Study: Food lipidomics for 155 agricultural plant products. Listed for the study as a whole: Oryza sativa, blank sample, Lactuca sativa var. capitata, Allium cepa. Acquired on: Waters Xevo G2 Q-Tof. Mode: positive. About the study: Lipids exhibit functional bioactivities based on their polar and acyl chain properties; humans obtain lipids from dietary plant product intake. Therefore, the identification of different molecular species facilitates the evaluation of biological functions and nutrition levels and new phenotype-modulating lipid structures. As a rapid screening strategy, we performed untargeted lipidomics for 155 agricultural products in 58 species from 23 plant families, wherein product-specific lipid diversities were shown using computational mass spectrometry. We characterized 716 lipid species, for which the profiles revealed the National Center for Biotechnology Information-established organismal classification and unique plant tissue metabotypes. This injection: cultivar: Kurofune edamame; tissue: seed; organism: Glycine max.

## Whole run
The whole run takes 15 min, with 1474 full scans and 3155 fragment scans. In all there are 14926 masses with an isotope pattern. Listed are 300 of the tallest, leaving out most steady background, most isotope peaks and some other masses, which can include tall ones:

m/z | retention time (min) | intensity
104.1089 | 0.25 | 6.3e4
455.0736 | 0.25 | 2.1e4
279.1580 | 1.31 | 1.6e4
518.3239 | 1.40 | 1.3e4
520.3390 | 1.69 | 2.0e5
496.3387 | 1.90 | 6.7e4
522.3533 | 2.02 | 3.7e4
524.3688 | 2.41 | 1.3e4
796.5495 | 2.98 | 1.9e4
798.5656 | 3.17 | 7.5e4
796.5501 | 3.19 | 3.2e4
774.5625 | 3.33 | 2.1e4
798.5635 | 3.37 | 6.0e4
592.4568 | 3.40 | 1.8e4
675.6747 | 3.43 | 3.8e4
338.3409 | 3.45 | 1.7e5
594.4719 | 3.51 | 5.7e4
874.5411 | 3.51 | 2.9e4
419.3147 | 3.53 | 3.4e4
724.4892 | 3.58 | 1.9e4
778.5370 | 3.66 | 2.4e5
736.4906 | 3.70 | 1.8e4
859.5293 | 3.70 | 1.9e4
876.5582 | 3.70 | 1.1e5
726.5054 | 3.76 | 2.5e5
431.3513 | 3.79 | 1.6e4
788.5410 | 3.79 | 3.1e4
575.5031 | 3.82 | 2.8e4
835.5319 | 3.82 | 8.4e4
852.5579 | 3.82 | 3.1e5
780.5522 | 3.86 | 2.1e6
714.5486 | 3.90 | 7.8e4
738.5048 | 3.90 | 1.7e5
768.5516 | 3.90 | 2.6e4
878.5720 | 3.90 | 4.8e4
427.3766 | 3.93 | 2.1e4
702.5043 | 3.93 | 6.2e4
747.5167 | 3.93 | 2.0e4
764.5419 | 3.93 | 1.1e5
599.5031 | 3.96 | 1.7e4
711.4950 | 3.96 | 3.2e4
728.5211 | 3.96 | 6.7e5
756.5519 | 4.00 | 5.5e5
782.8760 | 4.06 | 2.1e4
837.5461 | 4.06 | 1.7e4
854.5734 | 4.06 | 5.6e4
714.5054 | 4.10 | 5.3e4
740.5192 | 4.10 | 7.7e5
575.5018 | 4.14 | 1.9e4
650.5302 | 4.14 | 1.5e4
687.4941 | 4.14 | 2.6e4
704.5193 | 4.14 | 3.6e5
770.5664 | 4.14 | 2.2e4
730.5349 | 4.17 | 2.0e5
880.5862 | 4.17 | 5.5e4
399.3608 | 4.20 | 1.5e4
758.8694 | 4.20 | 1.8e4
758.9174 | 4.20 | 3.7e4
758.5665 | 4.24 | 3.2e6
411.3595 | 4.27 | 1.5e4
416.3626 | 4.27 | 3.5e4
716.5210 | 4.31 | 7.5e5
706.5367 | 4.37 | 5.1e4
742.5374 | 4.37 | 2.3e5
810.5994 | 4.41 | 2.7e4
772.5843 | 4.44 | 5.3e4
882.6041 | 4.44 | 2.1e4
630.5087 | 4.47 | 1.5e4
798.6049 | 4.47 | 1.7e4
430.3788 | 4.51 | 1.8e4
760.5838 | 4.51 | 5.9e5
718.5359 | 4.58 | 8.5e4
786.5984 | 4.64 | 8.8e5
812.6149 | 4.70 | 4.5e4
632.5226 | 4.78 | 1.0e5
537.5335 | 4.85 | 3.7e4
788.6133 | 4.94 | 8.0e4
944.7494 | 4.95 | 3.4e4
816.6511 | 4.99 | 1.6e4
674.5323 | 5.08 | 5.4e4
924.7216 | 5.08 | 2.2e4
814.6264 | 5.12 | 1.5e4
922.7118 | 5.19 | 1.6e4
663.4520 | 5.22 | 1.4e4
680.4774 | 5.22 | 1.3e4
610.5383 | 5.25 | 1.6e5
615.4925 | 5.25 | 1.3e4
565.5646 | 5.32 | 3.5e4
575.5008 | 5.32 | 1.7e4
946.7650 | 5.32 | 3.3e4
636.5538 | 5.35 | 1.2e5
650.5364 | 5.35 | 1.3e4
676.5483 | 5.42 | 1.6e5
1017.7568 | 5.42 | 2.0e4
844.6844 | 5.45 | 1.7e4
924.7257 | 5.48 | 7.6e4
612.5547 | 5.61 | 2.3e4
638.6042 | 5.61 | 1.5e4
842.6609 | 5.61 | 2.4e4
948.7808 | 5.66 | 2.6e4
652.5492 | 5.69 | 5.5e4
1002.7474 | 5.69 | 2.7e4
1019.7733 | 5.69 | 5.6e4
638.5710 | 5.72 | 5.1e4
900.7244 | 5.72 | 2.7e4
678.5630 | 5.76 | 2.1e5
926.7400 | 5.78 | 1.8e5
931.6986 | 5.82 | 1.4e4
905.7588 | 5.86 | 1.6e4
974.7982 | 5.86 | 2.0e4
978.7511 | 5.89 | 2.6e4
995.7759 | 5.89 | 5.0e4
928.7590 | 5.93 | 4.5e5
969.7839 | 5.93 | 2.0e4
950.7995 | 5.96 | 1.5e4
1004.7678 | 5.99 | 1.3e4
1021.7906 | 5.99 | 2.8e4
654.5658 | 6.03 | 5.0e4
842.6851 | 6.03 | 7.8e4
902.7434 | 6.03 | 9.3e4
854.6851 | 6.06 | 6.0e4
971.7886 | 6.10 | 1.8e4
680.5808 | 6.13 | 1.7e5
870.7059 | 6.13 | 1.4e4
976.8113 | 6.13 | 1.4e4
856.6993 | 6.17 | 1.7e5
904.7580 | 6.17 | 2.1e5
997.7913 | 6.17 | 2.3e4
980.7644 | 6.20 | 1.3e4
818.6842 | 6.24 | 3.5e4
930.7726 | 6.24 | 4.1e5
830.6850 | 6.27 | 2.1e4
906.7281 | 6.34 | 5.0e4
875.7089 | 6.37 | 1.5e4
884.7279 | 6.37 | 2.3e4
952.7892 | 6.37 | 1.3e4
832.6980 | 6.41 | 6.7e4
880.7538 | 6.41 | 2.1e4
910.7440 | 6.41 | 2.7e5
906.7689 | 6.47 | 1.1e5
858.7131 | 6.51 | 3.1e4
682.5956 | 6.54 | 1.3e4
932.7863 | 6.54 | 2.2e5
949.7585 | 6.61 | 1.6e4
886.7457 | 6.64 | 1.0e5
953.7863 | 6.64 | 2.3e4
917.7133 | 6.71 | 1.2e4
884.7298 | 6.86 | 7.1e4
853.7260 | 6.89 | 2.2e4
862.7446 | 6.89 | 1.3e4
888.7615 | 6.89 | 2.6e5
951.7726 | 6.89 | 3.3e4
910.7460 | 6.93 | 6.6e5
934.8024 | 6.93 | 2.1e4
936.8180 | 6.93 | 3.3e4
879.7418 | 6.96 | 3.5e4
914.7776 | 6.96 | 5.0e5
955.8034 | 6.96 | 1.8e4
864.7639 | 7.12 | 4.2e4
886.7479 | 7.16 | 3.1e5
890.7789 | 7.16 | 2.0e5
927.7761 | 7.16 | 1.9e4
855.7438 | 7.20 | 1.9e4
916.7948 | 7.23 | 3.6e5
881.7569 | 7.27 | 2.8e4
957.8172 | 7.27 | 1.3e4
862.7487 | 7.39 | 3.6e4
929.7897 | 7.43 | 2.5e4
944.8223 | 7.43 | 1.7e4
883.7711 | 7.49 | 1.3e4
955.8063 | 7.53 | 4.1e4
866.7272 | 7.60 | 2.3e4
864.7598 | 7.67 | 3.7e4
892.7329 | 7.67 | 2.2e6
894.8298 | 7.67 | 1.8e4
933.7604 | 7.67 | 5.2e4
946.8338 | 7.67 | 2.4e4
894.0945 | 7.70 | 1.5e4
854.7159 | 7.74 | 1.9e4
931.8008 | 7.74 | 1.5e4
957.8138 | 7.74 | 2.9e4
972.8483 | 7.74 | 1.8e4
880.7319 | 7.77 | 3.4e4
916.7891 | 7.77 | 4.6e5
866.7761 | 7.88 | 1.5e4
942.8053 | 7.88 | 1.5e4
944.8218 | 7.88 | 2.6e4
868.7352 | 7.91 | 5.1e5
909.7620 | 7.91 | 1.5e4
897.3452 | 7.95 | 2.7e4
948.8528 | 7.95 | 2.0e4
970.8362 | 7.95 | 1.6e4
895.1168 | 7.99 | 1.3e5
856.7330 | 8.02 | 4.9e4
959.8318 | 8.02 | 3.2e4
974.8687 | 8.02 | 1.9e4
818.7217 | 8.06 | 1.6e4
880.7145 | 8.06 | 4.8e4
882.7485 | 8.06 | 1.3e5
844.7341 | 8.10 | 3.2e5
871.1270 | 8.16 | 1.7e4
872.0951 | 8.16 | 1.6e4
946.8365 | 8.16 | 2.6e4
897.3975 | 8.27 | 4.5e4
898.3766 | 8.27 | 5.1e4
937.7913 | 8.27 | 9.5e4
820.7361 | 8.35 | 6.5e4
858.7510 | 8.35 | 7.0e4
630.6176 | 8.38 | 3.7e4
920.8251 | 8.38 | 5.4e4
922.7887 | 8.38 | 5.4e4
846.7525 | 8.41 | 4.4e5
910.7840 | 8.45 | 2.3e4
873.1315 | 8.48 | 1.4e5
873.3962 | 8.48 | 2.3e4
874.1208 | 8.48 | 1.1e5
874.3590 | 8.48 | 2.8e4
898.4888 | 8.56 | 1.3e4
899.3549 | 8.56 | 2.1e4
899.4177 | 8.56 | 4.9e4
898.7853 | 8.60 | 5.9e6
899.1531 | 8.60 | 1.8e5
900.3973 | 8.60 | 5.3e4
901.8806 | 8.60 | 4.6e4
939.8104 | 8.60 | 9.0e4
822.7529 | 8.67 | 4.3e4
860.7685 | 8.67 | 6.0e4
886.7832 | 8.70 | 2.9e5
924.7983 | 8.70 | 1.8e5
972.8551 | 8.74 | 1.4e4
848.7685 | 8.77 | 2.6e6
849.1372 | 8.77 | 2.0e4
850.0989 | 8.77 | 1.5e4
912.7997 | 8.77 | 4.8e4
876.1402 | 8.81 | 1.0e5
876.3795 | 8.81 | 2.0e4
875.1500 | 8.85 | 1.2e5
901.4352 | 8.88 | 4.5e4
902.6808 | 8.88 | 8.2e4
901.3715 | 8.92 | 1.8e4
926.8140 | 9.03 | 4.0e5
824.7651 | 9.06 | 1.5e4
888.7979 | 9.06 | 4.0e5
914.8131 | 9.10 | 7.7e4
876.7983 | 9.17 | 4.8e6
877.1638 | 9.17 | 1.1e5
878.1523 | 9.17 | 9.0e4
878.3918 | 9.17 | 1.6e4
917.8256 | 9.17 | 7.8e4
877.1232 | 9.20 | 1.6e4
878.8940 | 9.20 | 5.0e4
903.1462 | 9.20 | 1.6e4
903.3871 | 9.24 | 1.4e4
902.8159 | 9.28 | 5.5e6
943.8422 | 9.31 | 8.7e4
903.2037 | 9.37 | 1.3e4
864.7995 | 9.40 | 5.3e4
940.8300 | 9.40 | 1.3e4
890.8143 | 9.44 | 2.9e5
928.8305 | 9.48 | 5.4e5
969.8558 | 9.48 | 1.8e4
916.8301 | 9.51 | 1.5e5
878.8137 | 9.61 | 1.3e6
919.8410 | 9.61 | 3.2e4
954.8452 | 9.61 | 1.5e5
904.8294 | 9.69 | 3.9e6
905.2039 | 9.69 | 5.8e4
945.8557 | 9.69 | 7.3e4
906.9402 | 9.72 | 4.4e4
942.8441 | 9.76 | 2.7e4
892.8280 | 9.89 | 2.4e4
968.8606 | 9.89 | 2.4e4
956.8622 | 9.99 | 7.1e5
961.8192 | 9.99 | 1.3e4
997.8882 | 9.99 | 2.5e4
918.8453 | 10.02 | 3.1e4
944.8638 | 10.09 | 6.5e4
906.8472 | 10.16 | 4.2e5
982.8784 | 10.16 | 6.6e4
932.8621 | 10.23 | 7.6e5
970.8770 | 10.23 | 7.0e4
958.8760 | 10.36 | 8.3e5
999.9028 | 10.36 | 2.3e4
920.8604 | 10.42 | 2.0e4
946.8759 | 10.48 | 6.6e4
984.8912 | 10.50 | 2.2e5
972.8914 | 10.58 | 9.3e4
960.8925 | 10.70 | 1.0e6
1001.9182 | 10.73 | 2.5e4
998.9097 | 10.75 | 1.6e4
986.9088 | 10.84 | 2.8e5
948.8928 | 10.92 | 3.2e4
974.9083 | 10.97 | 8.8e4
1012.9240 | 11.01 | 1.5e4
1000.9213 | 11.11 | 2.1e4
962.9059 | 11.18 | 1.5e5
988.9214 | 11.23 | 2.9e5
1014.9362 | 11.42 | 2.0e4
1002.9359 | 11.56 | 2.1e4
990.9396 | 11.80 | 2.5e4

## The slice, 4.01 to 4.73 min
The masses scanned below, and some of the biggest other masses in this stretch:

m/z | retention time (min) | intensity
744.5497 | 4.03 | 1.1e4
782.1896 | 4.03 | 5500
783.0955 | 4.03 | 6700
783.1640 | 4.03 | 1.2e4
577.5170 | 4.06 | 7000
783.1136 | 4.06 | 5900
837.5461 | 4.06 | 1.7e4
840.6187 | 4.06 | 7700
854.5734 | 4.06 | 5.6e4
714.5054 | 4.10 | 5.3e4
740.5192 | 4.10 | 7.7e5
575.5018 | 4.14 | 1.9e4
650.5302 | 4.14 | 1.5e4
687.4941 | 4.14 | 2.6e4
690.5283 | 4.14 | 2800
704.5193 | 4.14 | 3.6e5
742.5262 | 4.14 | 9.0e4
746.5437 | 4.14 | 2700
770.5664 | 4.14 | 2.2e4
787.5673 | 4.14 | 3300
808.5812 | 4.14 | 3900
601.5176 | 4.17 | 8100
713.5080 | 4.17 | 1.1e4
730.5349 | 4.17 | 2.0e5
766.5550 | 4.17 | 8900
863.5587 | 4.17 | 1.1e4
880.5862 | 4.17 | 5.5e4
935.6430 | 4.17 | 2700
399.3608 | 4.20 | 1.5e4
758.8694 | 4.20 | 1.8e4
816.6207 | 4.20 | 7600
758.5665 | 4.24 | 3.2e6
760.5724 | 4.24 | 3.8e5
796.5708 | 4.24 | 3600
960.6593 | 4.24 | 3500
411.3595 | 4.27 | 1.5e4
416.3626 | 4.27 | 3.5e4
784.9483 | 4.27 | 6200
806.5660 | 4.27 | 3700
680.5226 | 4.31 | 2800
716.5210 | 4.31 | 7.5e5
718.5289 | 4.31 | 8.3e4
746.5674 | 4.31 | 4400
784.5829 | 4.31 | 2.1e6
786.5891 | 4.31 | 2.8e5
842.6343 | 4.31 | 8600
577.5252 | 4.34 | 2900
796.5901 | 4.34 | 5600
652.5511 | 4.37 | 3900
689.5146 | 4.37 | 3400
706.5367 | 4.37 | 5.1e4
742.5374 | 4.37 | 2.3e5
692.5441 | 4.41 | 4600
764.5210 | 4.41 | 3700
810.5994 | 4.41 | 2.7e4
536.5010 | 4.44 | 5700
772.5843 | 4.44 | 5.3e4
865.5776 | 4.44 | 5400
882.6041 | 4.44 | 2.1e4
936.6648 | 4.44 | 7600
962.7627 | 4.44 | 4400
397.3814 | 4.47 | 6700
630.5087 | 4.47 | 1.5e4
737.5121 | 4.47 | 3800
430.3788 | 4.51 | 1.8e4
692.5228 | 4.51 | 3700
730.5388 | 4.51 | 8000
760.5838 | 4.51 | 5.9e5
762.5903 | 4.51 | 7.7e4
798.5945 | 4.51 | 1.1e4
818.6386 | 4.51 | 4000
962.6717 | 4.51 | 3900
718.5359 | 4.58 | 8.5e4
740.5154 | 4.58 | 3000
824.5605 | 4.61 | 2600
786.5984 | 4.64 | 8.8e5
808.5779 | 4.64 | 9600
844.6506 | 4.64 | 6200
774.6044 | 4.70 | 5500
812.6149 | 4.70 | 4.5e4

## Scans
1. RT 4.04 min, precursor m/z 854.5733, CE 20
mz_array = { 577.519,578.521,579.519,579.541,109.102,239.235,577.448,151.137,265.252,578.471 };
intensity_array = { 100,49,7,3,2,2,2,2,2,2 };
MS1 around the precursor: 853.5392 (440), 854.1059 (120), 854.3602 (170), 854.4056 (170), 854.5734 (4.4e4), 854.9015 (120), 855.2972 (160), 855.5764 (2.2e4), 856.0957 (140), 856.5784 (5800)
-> Lipid: PI 34:1 (C43H81O13P, [M+NH4]+).

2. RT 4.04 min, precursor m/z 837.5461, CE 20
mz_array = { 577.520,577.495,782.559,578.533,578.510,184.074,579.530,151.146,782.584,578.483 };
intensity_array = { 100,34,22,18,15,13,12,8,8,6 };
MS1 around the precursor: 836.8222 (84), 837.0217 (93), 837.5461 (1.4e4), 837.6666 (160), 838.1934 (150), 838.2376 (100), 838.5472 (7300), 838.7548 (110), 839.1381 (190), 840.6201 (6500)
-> Elutes with scan 1, and the two masses fit one molecule, C43H81O13P, as [M+NH4]+ there and [M+H]+ here. Probably PI 34:1, C43H81O13P, as [M+H]+. This ion alone may not settle the call. (p = 0.77)

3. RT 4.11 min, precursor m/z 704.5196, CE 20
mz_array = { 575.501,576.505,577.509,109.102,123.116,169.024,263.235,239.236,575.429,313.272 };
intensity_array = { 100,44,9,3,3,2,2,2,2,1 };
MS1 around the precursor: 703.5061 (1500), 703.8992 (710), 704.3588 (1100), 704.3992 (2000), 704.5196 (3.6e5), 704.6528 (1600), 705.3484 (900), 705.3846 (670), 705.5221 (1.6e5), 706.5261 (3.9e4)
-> [M+NH4]+ of C38H71O8P; a weak lead is CCCCCC=CCC=CCCCCCCCC(=O)OC(COC(=O)CCCCCCCCCCCCCCC)COP(=O)(O)OC or something close to it. (p = 0.51) Likely class: Glycerophospholipids.

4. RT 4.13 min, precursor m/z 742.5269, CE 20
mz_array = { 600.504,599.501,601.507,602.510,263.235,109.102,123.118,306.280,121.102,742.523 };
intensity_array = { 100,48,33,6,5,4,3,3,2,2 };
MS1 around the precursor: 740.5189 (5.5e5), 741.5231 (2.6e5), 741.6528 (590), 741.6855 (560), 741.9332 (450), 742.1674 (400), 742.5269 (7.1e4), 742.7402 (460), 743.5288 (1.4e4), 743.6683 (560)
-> A weak lead: PE 36:4, C41H74NO8P, [M+H]+. The selected precursor is its M+2 isotope peak. (p = 0.54)

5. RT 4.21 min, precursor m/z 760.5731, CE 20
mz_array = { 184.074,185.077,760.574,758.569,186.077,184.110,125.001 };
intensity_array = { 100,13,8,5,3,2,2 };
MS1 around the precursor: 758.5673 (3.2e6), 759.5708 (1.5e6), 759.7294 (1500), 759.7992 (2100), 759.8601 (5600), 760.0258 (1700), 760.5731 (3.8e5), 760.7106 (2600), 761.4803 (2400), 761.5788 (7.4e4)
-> Probably PC 34:2, C42H80NO8P, as [M+H]+. The selected precursor is its M+2 isotope peak. (p = 0.88)

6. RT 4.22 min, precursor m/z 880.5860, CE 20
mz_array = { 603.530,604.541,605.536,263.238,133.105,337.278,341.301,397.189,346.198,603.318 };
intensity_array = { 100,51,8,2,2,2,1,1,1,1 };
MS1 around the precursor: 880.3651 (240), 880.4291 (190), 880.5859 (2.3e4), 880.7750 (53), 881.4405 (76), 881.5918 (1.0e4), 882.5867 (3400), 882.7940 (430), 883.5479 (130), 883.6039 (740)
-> Best ion formula, uncertain: C45H87NO13P+. (p = 0.82) Likely class: Glycerophospholipids.

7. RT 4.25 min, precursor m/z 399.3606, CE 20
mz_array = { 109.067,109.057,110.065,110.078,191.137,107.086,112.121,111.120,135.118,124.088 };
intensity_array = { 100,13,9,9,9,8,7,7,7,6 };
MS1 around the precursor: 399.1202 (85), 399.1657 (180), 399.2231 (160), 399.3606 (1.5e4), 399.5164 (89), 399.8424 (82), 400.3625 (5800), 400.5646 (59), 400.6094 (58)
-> Best ion formula, uncertain: C28H47O+. A better scan would help confirm this. Much of the strong signal is not assigned to this ion.

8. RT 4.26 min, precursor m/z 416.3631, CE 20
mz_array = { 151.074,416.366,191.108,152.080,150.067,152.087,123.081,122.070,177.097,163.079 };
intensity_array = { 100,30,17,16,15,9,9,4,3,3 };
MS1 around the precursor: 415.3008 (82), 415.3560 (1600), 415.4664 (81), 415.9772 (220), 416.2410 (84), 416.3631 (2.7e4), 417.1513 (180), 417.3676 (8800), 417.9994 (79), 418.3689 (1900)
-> By mass alone: 123.081 C8H11O+. Candidate ion formulas, none certain: C26H46N3O+ 0.18.

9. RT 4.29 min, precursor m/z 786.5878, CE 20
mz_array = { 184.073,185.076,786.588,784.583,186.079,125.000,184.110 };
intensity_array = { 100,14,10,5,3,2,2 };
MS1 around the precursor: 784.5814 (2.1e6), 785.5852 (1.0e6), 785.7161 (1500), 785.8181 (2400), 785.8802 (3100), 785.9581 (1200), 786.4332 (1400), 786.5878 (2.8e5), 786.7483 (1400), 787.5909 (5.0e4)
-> Probably PC 36:3, C44H82NO8P, as [M+H]+. The selected precursor is its M+2 isotope peak. (p = 0.84)

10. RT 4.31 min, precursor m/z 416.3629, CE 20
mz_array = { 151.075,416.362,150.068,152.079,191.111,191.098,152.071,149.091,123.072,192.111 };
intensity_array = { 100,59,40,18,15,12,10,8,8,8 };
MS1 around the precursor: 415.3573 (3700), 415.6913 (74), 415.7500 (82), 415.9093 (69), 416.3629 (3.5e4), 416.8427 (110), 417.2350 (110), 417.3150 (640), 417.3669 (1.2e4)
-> By mass alone: 152.071 C8H10NO2+, 149.091 C5H13N2O3+.

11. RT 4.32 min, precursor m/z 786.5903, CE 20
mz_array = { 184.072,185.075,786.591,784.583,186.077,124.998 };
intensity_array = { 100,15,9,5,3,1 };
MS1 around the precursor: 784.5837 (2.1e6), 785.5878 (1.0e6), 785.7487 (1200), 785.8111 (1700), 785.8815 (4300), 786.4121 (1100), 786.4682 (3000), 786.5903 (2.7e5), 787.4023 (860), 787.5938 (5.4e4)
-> Probably PC 36:3, C44H82NO8P, as [M+H]+. The selected precursor is its M+2 isotope peak. (p = 0.83)

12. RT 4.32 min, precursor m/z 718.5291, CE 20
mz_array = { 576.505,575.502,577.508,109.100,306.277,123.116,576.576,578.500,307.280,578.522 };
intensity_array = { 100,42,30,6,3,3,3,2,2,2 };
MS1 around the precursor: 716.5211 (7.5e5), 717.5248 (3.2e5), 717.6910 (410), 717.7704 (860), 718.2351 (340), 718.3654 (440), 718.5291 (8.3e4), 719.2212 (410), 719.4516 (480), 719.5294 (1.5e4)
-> Best ion formula, uncertain: C39H75NO8P+. (p = 0.89) Likely class: Glycerophospholipids. The selected precursor is its M+2 isotope peak.

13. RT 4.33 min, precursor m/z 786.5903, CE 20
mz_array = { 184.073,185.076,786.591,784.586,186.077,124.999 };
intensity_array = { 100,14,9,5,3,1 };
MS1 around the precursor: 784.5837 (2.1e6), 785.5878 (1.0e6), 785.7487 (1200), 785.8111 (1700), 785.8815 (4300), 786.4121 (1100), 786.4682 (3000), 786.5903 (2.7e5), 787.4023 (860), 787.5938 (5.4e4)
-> Probably PC 36:3, C44H82NO8P, as [M+H]+. The selected precursor is its M+2 isotope peak. (p = 0.78)

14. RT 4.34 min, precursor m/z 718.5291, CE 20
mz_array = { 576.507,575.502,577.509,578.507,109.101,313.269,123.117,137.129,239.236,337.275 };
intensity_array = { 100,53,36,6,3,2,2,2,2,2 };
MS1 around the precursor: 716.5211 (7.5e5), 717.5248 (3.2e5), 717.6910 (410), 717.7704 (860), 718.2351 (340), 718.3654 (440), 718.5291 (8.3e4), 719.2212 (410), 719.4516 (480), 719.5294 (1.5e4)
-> Ion formula C39H75NO8P+; adduct and structure open. The selected precursor is its M+2 isotope peak.

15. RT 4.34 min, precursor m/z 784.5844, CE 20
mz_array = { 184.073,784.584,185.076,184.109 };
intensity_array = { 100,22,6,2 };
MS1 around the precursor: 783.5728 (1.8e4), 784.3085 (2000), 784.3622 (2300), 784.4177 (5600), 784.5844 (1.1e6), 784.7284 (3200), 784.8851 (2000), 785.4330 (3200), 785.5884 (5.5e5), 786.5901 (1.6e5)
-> Likely formula C44H82NO8P ([M+H]+, ion C44H83NO8P+). (p = 0.82) Likely class: Glycerophospholipids.

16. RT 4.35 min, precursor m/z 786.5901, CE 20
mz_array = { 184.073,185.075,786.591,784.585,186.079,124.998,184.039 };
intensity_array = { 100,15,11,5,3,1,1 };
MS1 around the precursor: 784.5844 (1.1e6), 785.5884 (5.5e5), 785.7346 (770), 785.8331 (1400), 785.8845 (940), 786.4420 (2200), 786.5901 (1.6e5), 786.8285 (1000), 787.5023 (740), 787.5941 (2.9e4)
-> Probably PC 36:3, C44H82NO8P, as [M+H]+. The selected precursor is its M+2 isotope peak. (p = 0.82)

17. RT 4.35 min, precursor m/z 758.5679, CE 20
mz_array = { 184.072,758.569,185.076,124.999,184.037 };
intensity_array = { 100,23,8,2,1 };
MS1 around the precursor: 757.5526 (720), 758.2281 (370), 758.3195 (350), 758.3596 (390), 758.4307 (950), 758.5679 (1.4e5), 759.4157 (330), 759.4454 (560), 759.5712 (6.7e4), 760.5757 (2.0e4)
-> A weak lead: PC 34:2, C42H80NO8P, [M+H]+. (p = 0.54)

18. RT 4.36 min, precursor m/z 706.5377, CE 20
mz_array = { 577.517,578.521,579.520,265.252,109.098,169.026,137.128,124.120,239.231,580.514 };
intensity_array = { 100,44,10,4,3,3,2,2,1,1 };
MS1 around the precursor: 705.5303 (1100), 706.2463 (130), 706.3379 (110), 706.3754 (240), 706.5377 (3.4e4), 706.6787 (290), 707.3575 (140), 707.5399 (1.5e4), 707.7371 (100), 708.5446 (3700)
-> [M+NH4]+ of C38H73O8P; probably CCCCCCCCC=CCCCCCCCC(=O)OC(COC(=O)CCCCCCCCCCCCCCC)COP(=O)(O)OC or a near isomer. (p = 0.74) Likely class: Glycerophospholipids.

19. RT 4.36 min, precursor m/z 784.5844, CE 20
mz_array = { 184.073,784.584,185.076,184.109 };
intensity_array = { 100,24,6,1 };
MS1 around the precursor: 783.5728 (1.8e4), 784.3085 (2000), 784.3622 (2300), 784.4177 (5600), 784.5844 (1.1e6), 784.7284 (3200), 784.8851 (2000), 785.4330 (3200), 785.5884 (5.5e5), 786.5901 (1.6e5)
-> Likely formula C44H82NO8P ([M+H]+, ion C44H83NO8P+). (p = 0.82)

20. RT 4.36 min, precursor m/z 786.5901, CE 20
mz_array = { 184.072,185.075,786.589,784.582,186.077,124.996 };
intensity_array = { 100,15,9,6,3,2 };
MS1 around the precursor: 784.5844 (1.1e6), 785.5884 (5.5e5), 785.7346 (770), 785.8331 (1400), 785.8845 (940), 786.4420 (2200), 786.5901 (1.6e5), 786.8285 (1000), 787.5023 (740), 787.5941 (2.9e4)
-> Probably PC 36:3, C44H82NO8P, as [M+H]+. The selected precursor is its M+2 isotope peak. (p = 0.82)

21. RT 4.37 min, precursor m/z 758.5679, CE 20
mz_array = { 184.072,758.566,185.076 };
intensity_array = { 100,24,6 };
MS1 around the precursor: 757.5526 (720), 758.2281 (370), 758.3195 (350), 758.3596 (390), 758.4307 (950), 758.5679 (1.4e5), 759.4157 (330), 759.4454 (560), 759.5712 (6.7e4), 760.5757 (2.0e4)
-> A weak lead: PC 34:2, C42H80NO8P, [M+H]+. (p = 0.55)

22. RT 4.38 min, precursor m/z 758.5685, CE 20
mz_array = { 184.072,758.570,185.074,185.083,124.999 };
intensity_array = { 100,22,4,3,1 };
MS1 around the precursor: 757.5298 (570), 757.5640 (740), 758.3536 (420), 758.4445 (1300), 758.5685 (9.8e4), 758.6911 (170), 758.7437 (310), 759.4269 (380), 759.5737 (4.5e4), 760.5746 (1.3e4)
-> Ion formula C42H81NO8P+; adduct and structure open. A better scan would help confirm this.

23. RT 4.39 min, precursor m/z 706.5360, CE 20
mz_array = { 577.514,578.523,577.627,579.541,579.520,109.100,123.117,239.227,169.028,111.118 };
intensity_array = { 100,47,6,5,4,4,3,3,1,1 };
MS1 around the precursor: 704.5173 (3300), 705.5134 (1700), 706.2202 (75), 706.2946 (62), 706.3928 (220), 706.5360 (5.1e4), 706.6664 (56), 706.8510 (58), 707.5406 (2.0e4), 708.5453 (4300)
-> Likely formula C38H73O8P ([M+NH4]+, ion C38H77NO8P+). A better scan would help confirm this. (p = 0.78).
Candidates for C38H73O8P [M+NH4]+, with the chance of each:
  25% CCCCCCCCC=CCCCCCCCC(=O)OC(COC(=O)CCCCCCCCCCCCCCC)COP(=O)(O)OC
  3% CCCCCC=CCCCCCCCC(=O)OC(COC(=O)CCCCCCCCCCCCCCCCCC)COP(=O)(O)OC
  72% none of these

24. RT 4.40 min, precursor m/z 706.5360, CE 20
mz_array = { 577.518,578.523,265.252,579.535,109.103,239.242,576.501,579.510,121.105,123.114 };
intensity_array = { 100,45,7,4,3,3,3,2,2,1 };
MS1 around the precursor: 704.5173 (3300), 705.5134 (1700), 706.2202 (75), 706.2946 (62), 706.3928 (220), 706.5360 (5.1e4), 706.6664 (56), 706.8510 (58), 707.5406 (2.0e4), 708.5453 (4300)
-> [M+NH4]+ of C38H73O8P; probably CCCCCCCCC=CCCCCCCCC(=O)OC(COC(=O)CCCCCCCCCCCCCCC)COP(=O)(O)OC or a near isomer. (p = 0.74) Likely class: Glycerophospholipids.

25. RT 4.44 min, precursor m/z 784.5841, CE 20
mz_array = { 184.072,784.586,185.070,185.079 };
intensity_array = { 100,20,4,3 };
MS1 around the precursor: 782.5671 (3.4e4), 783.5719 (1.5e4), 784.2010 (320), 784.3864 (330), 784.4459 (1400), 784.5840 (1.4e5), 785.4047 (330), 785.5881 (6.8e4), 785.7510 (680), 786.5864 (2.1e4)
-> Likely formula C44H82NO8P ([M+H]+, ion C44H83NO8P+). (p = 0.82) Likely class: Glycerophospholipids.

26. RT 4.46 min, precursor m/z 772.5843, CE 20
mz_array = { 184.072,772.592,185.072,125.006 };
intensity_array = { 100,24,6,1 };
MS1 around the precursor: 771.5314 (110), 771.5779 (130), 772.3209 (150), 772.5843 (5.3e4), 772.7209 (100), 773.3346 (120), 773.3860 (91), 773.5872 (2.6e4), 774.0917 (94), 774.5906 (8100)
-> Likely formula C43H82NO8P ([M+H]+, ion C43H83NO8P+). (p = 0.84) Likely class: Glycerophospholipids.

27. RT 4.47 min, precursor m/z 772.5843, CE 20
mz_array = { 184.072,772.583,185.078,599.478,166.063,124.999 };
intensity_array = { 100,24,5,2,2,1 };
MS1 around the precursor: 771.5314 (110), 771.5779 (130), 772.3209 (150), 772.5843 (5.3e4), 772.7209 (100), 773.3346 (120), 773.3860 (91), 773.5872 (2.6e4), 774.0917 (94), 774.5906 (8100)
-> Ion formula C43H83NO8P+; adduct and structure open. A better scan would help confirm this.

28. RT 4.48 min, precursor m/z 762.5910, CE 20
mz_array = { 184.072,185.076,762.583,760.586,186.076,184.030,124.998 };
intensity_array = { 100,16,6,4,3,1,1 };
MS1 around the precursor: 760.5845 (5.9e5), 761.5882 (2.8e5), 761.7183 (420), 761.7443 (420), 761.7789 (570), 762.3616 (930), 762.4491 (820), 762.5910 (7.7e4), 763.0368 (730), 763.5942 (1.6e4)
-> Probably PC 34:1, C42H82NO8P, as [M+H]+. The selected precursor is its M+2 isotope peak. (p = 0.77)

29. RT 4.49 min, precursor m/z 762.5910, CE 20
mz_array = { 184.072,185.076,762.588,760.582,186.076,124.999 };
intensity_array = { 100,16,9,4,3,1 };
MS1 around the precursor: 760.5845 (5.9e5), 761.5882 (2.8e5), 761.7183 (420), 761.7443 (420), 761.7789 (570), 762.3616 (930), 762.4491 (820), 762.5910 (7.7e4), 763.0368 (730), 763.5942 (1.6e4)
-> Probably PC 34:1, C42H82NO8P, as [M+H]+. The selected precursor is its M+2 isotope peak. (p = 0.79)

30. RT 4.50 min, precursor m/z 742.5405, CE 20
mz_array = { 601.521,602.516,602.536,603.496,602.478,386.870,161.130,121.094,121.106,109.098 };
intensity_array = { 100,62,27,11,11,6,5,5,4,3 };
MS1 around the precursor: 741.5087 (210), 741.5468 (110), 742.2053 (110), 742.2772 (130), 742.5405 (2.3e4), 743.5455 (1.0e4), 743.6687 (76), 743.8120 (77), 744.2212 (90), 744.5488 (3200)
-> Losses from the precursor: C2H8NO4P to 601.521. Likely formula C41H76NO8P ([M+H]+, ion C41H77NO8P+). (p = 0.90) Likely class: Glycerophospholipids. A better scan would help confirm this.

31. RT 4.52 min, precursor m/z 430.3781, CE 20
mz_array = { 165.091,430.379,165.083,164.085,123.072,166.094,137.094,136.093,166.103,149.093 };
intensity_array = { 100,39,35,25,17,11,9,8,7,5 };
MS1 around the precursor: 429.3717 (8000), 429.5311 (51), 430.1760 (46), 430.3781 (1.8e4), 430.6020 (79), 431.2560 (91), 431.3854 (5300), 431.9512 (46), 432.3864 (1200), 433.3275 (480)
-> Candidate ion formulas, none certain: C25H53NO2P+ 0.31.

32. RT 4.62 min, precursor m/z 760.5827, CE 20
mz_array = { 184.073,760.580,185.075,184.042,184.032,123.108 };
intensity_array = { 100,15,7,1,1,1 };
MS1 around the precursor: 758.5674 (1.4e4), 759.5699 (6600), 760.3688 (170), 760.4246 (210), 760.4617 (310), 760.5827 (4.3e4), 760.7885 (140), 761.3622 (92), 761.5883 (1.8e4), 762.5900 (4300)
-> Lipid: PC 34:1 (C42H82NO8P, [M+H]+).

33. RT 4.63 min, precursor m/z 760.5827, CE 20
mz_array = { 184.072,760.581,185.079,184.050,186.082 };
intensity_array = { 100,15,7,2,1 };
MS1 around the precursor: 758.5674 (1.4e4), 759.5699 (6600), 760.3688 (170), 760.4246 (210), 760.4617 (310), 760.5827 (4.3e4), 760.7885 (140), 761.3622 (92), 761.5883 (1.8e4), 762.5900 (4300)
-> Ion formula C42H83NO8P+; adduct and structure open. (p = 1.00) Likely class: Glycerophospholipids.

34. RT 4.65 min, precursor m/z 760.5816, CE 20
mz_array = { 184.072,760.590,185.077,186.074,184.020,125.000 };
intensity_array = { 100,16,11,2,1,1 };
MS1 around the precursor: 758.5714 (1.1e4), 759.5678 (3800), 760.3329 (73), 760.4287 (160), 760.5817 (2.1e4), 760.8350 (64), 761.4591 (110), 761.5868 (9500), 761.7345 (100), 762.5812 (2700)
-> PC 34:1, C42H82NO8P, [M+H]+; phosphatidylcholine by its class-specific fragments.

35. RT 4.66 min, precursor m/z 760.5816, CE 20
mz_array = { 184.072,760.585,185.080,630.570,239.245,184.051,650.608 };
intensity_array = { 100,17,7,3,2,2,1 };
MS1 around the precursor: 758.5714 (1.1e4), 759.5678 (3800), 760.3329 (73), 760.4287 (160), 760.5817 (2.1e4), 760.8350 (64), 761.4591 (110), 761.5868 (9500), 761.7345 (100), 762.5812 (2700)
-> Fragments are those of a phosphatidylcholine. Mass fits PC 34:1, C42H82NO8P, as [M+H]+. Only the total of carbons and double bonds is known.

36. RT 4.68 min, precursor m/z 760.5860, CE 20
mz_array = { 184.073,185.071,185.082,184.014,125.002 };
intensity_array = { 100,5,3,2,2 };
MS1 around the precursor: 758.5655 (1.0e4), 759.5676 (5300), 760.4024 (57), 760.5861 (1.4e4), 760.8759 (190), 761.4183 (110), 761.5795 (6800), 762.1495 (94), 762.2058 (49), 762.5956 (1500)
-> Lipid: PC 34:1 (C42H82NO8P, [M+H]+).

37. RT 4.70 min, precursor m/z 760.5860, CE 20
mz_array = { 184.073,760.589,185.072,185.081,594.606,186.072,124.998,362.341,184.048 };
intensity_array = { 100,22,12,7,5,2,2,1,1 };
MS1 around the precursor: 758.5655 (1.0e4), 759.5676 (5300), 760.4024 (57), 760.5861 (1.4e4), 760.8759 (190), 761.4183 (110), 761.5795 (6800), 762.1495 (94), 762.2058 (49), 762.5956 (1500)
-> phosphatidylcholine; PC 34:1; C42H82NO8P; [M+H]+.

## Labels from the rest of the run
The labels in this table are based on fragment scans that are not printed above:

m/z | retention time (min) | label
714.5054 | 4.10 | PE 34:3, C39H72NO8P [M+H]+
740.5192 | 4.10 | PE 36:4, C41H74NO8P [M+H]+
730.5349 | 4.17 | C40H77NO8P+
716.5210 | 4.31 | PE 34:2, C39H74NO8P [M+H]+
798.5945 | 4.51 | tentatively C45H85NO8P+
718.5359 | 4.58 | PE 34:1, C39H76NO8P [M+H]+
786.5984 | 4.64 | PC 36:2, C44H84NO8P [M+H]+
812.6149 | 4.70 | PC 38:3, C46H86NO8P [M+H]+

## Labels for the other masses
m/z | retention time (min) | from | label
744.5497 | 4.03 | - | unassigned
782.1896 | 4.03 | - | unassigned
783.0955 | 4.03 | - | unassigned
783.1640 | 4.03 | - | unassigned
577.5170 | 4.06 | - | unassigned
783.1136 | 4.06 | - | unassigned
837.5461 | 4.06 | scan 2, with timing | probably [M+H]+ of the molecule that gives 854.5734 (PI 34:1)
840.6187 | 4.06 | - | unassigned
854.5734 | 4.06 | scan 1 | PI 34:1, C43H81O13P [M+NH4]+
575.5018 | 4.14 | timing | probably an in-source fragment of the molecule that gives 704.5193 (C38H71O8P)
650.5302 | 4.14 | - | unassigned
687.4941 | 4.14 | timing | probably [M+H]+ of the molecule that gives 704.5193 (C38H71O8P)
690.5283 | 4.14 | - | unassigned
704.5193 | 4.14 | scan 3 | tentatively CCCCCC=CCC=CCCCCCCCC(=O)OC(COC(=O)CCCCCCCCCCCCCCC)COP(=O)(O)OC or an isomer, C38H71O8P [M+NH4]+
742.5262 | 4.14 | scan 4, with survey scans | probably an isotope peak of 740.5192
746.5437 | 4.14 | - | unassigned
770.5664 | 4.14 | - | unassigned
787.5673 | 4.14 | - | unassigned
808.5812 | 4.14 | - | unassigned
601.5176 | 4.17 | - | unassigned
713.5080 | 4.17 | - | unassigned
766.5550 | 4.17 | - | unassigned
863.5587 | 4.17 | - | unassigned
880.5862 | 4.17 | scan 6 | tentatively C45H87NO13P+
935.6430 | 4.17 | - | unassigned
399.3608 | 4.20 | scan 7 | tentatively C28H47O+ (the spectrum may be mixed)
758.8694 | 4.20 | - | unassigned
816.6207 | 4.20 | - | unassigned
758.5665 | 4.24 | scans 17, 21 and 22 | tentatively PC 34:2, C42H80NO8P [M+H]+
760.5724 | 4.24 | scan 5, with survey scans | probably an isotope peak of 758.5665
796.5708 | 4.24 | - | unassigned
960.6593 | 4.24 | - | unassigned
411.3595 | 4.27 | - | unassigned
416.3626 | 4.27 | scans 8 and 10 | unassigned
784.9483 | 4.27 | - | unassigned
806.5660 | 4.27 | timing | probably [M+Na]+ of the molecule that gives 784.5829 (C44H82NO8P)
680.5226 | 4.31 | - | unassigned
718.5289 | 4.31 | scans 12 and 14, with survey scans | probably an isotope peak of 716.5210
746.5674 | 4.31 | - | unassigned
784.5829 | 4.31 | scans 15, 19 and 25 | probably C44H82NO8P [M+H]+
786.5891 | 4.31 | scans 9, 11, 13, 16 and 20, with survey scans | probably an isotope peak of 784.5829
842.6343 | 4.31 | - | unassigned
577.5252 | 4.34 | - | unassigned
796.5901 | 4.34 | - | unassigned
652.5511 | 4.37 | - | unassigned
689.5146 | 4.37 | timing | probably [M+H]+ of the molecule that gives 706.5367 (C38H73O8P)
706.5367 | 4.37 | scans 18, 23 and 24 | likely CCCCCCCCC=CCCCCCCCC(=O)OC(COC(=O)CCCCCCCCCCCCCCC)COP(=O)(O)OC or an isomer, C38H73O8P [M+NH4]+
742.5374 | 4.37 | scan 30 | probably C41H76NO8P [M+H]+
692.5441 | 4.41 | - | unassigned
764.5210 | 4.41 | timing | probably [M+Na]+ of the molecule that gives 742.5374 (C41H76NO8P)
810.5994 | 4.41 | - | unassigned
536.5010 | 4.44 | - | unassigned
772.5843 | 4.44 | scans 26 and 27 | probably C43H82NO8P [M+H]+
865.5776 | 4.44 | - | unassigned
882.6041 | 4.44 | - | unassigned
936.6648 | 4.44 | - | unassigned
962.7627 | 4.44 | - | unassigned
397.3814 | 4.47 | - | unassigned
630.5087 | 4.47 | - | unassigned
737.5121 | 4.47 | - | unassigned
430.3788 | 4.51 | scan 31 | unassigned
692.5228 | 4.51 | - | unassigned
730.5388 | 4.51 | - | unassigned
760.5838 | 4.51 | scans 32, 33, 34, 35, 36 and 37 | PC 34:1, C42H82NO8P [M+H]+
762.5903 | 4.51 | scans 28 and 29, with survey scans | probably an isotope peak of 760.5838
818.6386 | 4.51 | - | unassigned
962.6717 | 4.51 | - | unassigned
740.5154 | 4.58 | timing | probably [M+Na]+ of the molecule that gives 718.5359 (PE 34:1)
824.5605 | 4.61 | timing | probably [M+K]+ of the molecule that gives 786.5984 (PC 36:2)
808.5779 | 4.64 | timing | probably [M+Na]+ of the molecule that gives 786.5984 (PC 36:2)
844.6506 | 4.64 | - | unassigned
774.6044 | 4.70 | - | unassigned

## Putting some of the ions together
- At 4.06 min, 2 masses probably come from one molecule, PI 34:1 (C43H81O13P): 854.5734 [M+NH4]+ and 837.5461 [M+H]+.
- At 4.14 min, 3 masses probably come from one molecule, tentatively CCCCCC=CCC=CCCCCCCCC(=O)OC(COC(=O)CCCCCCCCCCCCCCC)COP(=O)(O)OC or an isomer (C38H71O8P): 704.5193 [M+NH4]+, 687.4941 [M+H]+ and 575.5018 fragment.
- At 4.31 min, 2 masses probably come from one molecule, C44H82NO8P: 784.5829 [M+H]+ and 806.5660 [M+Na]+.
- At 4.37 min, 2 masses probably come from one molecule, likely CCCCCCCCC=CCCCCCCCC(=O)OC(COC(=O)CCCCCCCCCCCCCCC)COP(=O)(O)OC or an isomer (C38H73O8P): 706.5367 [M+NH4]+ and 689.5146 [M+H]+.
- At 4.37 min, 2 masses probably come from one molecule, C41H76NO8P: 742.5374 [M+H]+ and 764.5210 [M+Na]+.
- At 4.58 min, 2 masses probably come from one molecule, PE 34:1 (C39H76NO8P): 718.5359 [M+H]+ and 740.5154 [M+Na]+.
- At 4.64 min, 3 masses probably come from one molecule, PC 36:2 (C44H84NO8P): 786.5984 [M+H]+, 808.5779 [M+Na]+ and 824.5605 [M+K]+.